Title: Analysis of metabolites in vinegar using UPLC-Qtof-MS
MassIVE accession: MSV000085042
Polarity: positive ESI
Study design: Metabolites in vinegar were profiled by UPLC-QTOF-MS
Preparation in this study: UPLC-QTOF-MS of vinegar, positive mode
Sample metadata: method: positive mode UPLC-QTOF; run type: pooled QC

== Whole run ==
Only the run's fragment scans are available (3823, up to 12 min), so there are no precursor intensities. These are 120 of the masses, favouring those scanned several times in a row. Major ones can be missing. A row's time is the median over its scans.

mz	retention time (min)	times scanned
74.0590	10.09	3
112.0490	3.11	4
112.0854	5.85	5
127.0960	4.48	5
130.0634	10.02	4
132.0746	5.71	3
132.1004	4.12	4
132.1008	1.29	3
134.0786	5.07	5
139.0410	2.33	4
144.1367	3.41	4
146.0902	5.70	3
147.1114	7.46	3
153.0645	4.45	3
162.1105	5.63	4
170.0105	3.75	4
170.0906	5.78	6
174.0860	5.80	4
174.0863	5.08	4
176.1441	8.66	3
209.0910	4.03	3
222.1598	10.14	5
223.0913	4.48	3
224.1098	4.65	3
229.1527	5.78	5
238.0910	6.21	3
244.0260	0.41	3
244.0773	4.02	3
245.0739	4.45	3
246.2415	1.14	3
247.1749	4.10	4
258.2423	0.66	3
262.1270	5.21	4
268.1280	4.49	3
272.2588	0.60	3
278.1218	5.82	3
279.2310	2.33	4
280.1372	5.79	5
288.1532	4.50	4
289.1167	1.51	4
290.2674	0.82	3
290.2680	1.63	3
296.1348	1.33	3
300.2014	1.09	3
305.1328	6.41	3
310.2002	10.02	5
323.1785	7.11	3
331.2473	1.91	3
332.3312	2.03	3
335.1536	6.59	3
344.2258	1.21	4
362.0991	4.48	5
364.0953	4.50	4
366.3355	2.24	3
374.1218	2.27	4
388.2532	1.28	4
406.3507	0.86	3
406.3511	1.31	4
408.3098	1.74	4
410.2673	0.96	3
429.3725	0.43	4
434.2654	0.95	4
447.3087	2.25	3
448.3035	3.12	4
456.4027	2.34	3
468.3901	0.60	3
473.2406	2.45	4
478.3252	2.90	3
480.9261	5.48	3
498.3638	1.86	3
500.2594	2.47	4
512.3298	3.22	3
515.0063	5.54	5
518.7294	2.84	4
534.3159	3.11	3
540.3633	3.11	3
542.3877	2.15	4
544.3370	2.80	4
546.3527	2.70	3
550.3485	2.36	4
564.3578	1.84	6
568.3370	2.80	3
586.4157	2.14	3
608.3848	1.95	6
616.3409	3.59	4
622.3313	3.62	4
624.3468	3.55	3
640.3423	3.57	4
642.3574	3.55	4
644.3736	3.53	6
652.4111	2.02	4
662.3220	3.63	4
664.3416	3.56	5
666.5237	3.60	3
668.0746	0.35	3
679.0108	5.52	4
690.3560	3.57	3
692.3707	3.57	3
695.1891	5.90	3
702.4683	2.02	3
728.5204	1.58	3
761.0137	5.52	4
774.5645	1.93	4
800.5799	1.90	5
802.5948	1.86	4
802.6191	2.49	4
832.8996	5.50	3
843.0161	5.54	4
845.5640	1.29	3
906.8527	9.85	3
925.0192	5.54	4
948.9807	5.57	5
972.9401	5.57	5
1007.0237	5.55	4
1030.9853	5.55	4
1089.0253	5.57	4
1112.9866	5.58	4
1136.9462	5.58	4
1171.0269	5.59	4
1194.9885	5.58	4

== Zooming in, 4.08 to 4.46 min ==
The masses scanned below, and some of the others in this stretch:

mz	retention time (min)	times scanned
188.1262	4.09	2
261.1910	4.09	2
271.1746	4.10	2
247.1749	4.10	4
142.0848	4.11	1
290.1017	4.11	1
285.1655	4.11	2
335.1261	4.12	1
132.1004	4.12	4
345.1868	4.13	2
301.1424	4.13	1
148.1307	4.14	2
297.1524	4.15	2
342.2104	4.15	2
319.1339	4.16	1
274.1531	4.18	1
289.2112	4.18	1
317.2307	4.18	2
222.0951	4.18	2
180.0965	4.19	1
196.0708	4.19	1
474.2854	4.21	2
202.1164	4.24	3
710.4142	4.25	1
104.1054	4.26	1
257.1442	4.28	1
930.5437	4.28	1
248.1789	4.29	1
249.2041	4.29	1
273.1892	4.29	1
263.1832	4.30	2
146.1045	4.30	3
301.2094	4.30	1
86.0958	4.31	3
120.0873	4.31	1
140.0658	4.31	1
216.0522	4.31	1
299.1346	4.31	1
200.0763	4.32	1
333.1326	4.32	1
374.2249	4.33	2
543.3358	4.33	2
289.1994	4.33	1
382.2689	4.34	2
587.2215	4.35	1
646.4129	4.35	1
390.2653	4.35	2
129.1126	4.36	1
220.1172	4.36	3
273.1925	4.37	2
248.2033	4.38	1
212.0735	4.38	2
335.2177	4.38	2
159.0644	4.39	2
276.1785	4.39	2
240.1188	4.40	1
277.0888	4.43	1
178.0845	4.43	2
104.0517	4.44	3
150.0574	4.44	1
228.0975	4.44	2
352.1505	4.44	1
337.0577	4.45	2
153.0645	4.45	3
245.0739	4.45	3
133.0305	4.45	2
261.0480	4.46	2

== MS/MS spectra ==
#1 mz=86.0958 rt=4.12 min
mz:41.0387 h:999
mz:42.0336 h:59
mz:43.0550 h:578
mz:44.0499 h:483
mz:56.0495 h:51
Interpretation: Likely formula C5H11N ([M+H]+, ion C5H12N+). Confidence 0.88.
Peak formulas, by exact mass:
m/z 41.0387 C3H5+ (loss of C2H7N)
m/z 42.0336 C2H4N+ (loss of C3H8)
m/z 43.0550 C3H7+ (loss of C2H5N)
m/z 44.0499 C2H6N+ (loss of C3H6)
m/z 56.0495 C3H6N+ (loss of C2H6)
Chance of each structure for C5H11N [M+H]+:
1-propylaziridine, CCCN1CC1 0.05
3-methylbutan-1-imine, CC(C)CC=N 0.05
pentan-2-imine, CCCC(C)=N 0.04
other 0.86

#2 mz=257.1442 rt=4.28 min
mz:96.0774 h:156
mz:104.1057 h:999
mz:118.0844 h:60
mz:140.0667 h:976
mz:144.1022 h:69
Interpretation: Composition C10H22N2NaO4+; not identified further. Confidence 0.93. Likely class: Carboxylic acids and derivatives.
Peak formulas, by exact mass:
m/z 96.0774 C4H11NNa+
m/z 104.1057 C5H14NO+
m/z 118.0844 C5H12NO2+
m/z 140.0667 C5H11NNaO2+
m/z 144.1022 C7H14NO2+

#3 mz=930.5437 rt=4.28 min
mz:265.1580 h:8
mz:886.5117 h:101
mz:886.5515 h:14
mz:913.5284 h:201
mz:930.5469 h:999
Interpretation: Composition C40H84NO22+; not identified further. Another ion of the same compound would help confirm this.

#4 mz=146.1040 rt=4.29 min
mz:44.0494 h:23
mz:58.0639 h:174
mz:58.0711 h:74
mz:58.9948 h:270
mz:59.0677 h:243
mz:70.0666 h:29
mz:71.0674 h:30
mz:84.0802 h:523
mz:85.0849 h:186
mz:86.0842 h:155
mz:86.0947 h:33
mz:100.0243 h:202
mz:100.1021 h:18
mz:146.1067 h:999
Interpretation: Mass differences fit C2H4O2 to 86.0842. Small ions: 86.0947 C5H12N+, 84.0802 C5H10N+. Often a marker: 84.0802 (lysine or pipecolate immonium); isomers are possible.

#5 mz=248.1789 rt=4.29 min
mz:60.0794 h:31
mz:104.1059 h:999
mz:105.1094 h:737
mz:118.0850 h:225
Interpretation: Small ions: 104.1059 C5H14NO+. Often a marker: 104.1059 (choline); isomers are possible.

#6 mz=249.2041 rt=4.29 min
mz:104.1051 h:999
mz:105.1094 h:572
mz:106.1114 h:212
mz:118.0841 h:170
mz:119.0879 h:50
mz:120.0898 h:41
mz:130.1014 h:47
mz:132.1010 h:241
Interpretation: Unknown.

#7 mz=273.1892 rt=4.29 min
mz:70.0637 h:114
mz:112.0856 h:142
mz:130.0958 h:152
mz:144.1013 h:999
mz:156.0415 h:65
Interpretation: Best ion formula, uncertain: C12H25N4O3+. Confidence 0.51.
Peak formulas, by exact mass:
m/z 70.0637 C4H8N+
m/z 112.0856 C5H10N3+
m/z 130.0958 C5H12N3O+
m/z 144.1013 C7H14NO2+

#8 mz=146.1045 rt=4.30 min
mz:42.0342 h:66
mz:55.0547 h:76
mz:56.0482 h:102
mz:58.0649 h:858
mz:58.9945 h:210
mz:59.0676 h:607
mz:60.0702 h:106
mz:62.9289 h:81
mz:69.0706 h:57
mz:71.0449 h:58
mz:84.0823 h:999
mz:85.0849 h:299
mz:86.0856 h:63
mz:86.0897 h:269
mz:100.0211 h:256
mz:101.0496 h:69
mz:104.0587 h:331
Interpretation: Mass differences fit C3H6 to 104.0587. Small ions: 69.0706 C5H9+.

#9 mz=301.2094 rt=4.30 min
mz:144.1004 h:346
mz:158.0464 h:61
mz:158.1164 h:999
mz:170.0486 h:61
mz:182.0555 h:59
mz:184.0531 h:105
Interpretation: Best ion formula, uncertain: C15H29N2O4+. Confidence 0.51.
Peak formulas, by exact mass:
m/z 144.1004 C7H14NO2+
m/z 158.1164 C8H16NO2+

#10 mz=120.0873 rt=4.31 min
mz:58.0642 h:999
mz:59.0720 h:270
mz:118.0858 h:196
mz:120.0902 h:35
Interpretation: Small ions: 58.0642 C3H8N+.

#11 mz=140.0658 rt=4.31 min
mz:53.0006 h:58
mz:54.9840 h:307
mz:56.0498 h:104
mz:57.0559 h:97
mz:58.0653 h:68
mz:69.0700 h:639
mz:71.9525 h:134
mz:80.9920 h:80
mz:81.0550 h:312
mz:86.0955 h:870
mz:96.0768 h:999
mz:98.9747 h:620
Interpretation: Best ion formula, uncertain: C5H11NNaO2+. May be an in-source fragment. Confidence 0.87.
Peak formulas, by exact mass:
m/z 56.0498 C3H6N+ (loss of C2H5NaO2)
m/z 58.0653 C3H8N+ (loss of C2H3NaO2)
m/z 69.0700 C5H9+ (loss of H2NNaO2)
m/z 96.0768 C4H11NNa+ (loss of CO2)

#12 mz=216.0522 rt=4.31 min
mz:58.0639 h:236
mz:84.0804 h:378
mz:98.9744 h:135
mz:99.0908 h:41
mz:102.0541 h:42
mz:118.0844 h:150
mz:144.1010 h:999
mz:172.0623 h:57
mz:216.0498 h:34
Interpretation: Small ions: 118.0844 C5H12NO2+, 84.0804 C5H10N+, 58.0639 C3H8N+. Often a marker: 84.0804 (lysine or pipecolate immonium); isomers are possible.

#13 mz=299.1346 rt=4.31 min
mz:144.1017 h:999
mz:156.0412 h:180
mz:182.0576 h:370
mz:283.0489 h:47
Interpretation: Candidate ion formulas, none certain: C10H24N2O6P+ 0.18.

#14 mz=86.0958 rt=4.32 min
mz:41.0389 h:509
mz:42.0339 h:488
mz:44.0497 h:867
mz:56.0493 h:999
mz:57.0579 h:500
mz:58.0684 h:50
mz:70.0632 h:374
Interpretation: Likely formula C5H11N ([M+H]+, ion C5H12N+). Confidence 0.88. Likely class: Organonitrogen compounds.
Peak formulas, by exact mass:
m/z 41.0389 C3H5+ (loss of C2H7N)
m/z 42.0339 C2H4N+ (loss of C3H8)
m/z 44.0497 C2H6N+ (loss of C3H6)
m/z 56.0493 C3H6N+ (loss of C2H6)
m/z 70.0632 C4H8N+ (loss of CH4)

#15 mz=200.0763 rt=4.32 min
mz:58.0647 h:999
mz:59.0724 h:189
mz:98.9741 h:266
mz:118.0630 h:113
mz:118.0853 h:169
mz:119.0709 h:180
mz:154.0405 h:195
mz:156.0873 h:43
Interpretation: Small ions: 118.0853 C5H12NO2+. Candidate ion formulas, none certain: C5H14NO7+ 0.15.

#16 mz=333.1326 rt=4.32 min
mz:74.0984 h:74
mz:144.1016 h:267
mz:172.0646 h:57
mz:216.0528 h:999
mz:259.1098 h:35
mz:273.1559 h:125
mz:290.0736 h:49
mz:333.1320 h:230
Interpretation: Candidate ion formulas, none certain: C17H22N2O3P+ 0.25.

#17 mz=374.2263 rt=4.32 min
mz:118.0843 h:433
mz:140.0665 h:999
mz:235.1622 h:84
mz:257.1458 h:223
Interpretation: Small ions: 118.0843 C5H12NO2+. Candidate ion formulas, none certain: C17H32N3O6+ 0.16.

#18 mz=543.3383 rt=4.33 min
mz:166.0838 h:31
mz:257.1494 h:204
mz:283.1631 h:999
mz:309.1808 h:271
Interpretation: Candidate ion formulas, none certain: C31H47N2O6+ 0.13.

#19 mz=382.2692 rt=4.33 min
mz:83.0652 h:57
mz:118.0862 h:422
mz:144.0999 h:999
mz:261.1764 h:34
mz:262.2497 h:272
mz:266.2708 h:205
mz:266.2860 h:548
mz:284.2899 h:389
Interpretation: Likely the lipid SPBP 18:0;O2 (C18H40NO5P, [M+H]+). Confidence 0.73.
Peak formulas, by exact mass:
m/z 118.0862 C5H12NO2+
m/z 144.0999 C7H14NO2+
m/z 284.2899 C18H38NO+ (loss of H3PO4)

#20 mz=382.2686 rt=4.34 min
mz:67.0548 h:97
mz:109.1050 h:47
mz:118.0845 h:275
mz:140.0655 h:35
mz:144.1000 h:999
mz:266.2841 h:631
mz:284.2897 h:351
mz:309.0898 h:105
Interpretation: Likely the lipid SPBP 18:0;O2 (C18H40NO5P, [M+H]+). Confidence 0.74.
Peak formulas, by exact mass:
m/z 67.0548 C5H7+
m/z 118.0845 C5H12NO2+
m/z 144.1000 C7H14NO2+
m/z 284.2897 C18H38NO+ (loss of H3PO4)

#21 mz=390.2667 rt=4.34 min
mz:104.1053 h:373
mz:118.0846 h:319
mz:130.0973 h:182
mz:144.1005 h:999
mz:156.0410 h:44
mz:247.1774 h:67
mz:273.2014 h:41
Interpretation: Small ions: 118.0846 C5H12NO2+, 104.1053 C5H14NO+. Often a marker: 104.1053 (choline); isomers are possible. Candidate ion formulas, none certain: C20H40NO4S+ 0.13.

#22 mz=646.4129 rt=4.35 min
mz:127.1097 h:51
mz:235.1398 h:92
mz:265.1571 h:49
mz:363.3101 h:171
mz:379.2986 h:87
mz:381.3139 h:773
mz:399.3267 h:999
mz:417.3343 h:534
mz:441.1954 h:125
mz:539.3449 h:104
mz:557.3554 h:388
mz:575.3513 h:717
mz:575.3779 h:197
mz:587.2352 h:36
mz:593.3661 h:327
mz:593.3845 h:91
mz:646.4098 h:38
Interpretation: Best ion formula, uncertain: C33H60NO11+. Confidence 0.56.
Peak formulas, by exact mass:
m/z 127.1097 C8H15O+
m/z 265.1571 C19H21O+
m/z 363.3101 C20H43O5+
m/z 379.2986 C20H43O6+
m/z 417.3343 C27H45O3+
m/z 539.3449 C26H51O11+
m/z 575.3513 C33H51O8+
m/z 575.3779 C30H55O10+ (loss of C3H5NO)
m/z 593.3661 C33H53O9+ (loss of 2 H2O + NH3)
m/z 593.3845 C30H57O11+ (loss of C3H3N)
m/z 646.4098 C33H60NO11+ precursor

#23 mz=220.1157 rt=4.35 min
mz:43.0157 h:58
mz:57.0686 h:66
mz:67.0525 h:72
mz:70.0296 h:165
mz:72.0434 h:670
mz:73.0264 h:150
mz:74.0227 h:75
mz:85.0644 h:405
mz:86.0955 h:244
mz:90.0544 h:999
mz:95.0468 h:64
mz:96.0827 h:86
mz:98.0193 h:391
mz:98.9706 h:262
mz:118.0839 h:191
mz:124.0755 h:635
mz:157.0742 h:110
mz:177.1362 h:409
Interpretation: Likely pantothenic acid, CC(C)(CO)C(O)C(=O)NCCC(=O)O (C9H17NO5, [M+H]+). Confidence 0.83.
Peak formulas, by exact mass:
m/z 43.0157 C2H3O+
m/z 57.0686 C4H9+
m/z 67.0525 C5H7+
m/z 70.0296 C3H4NO+
m/z 72.0434 C3H6NO+
m/z 73.0264 C3H5O2+
m/z 74.0227 C2H4NO2+
m/z 85.0644 C5H9O+
m/z 86.0955 C5H12N+
m/z 90.0544 C3H8NO2+
m/z 95.0468 C6H7O+
m/z 118.0839 C5H12NO2+
m/z 124.0755 C7H10NO+
Chance of each structure for C9H17NO5 [M+H]+:
pantothenic acid, CC(C)(CO)C(O)C(=O)NCCC(=O)O 0.83
other 0.17

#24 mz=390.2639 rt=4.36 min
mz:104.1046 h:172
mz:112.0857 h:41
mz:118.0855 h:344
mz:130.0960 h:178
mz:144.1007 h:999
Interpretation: Small ions: 118.0855 C5H12NO2+, 104.1046 C5H14NO+. Often a marker: 104.1046 (choline); isomers are possible.

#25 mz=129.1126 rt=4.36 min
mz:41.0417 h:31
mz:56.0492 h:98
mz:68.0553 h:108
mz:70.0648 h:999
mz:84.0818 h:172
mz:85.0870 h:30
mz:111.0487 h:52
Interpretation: Composition C5H13N4+; not identified further. Another ion of the same compound would help confirm this. Confidence 0.94.
Peak formulas, by exact mass:
m/z 56.0492 C3H6N+ (loss of C2H7N3)
m/z 70.0648 C4H8N+ (loss of CH5N3)

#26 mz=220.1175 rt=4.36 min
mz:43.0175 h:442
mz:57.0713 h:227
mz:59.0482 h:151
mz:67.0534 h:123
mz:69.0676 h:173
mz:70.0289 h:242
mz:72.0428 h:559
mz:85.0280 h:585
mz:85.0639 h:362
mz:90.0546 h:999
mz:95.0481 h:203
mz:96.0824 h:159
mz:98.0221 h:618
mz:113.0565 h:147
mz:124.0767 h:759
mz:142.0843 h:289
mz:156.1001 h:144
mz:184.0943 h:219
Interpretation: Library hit: pantothenic acid; C9H17NO5; [M+H]+; CC(C)(CO)C(O)C(=O)NCCC(=O)O. Compound class: Organic oxygen compounds > Organooxygen compounds.
Peak formulas, by exact mass:
m/z 43.0175 C2H3O+
m/z 57.0713 C4H9+
m/z 59.0482 C3H7O+
m/z 67.0534 C5H7+
m/z 69.0676 C5H9+
m/z 70.0289 C3H4NO+
m/z 72.0428 C3H6NO+
m/z 85.0639 C5H9O+
m/z 90.0546 C3H8NO2+
m/z 95.0481 C6H7O+
m/z 98.0221 C4H4NO2+
m/z 124.0767 C7H10NO+
m/z 142.0843 C7H12NO2+ (loss of C2H6O3)
m/z 156.1001 C8H14NO2+ (loss of CH2O2 + H2O)
m/z 184.0943 C9H14NO3+ (loss of 2 H2O)

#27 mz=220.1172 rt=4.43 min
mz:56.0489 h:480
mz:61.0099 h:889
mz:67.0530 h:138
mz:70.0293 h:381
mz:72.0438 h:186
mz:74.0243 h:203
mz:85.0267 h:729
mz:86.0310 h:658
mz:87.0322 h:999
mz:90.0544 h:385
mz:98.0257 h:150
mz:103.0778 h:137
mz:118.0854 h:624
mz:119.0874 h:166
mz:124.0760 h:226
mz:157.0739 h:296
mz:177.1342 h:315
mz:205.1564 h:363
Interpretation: Best ion formula, uncertain: C9H18NO5+. Confidence 0.66.
Peak formulas, by exact mass:
m/z 56.0489 C3H6N+
m/z 67.0530 C5H7+
m/z 70.0293 C3H4NO+
m/z 72.0438 C3H6NO+
m/z 74.0243 C2H4NO2+
m/z 85.0267 C4H5O2+
m/z 90.0544 C3H8NO2+
m/z 118.0854 C5H12NO2+
m/z 124.0760 C7H10NO+
Chance of each structure for C9H17NO5 [M+H]+:
pantothenic acid, CC(C)(CO)C(O)C(=O)NCCC(=O)O 0.36
other 0.64

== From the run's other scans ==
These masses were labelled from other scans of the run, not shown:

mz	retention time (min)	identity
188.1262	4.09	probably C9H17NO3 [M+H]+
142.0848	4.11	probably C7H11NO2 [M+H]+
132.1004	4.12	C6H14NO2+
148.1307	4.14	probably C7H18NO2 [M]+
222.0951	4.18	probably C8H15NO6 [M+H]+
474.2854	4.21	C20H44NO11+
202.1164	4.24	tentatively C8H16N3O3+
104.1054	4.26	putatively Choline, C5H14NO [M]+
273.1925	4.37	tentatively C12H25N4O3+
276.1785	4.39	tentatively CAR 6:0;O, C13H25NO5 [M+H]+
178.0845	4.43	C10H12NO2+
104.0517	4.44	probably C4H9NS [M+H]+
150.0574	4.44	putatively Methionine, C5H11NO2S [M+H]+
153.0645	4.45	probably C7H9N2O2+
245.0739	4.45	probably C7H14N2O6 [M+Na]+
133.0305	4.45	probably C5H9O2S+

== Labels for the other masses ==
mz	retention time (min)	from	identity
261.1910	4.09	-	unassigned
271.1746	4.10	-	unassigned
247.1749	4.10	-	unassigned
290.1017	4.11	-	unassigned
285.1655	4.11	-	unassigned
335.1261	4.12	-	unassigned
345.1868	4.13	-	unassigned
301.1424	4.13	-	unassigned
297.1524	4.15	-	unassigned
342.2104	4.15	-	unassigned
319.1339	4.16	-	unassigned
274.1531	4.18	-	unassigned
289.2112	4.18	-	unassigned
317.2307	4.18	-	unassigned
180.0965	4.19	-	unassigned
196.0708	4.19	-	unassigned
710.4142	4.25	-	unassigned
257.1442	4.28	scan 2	C10H22N2NaO4+
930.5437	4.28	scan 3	probably C40H84NO22+
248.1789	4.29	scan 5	unassigned
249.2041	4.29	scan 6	unassigned
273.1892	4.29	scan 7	tentatively C12H25N4O3+
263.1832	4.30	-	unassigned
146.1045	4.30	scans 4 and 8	unassigned
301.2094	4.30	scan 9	tentatively C15H29N2O4+
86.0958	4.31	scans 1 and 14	probably C5H11N [M+H]+
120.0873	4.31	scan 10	unassigned
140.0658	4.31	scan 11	tentatively C5H11NNaO2+
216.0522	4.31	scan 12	unassigned
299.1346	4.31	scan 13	unassigned
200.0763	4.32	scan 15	unassigned
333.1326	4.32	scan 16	unassigned
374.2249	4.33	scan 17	unassigned
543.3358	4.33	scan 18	unassigned
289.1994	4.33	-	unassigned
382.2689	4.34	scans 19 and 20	likely SPBP 18:0;O2, C18H40NO5P [M+H]+
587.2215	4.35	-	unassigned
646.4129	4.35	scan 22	tentatively C33H60NO11+
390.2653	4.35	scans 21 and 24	unassigned
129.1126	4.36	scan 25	probably C5H13N4+
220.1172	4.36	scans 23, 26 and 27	likely pantothenic acid, C9H17NO5 [M+H]+
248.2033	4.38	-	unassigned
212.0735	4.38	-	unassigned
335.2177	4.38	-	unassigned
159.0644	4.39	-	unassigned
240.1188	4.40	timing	probably [M+NH4]+ of the molecule that gives 245.0739 (C7H14N2O6)
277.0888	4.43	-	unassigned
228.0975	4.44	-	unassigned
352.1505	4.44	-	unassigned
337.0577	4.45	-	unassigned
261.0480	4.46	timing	probably [M+K]+ of the molecule that gives 245.0739 (C7H14N2O6)

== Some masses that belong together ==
- At 4.45 min, 3 masses probably come from one molecule, C7H14N2O6: 245.0739 [M+Na]+, 240.1188 [M+NH4]+ and 261.0480 [M+K]+.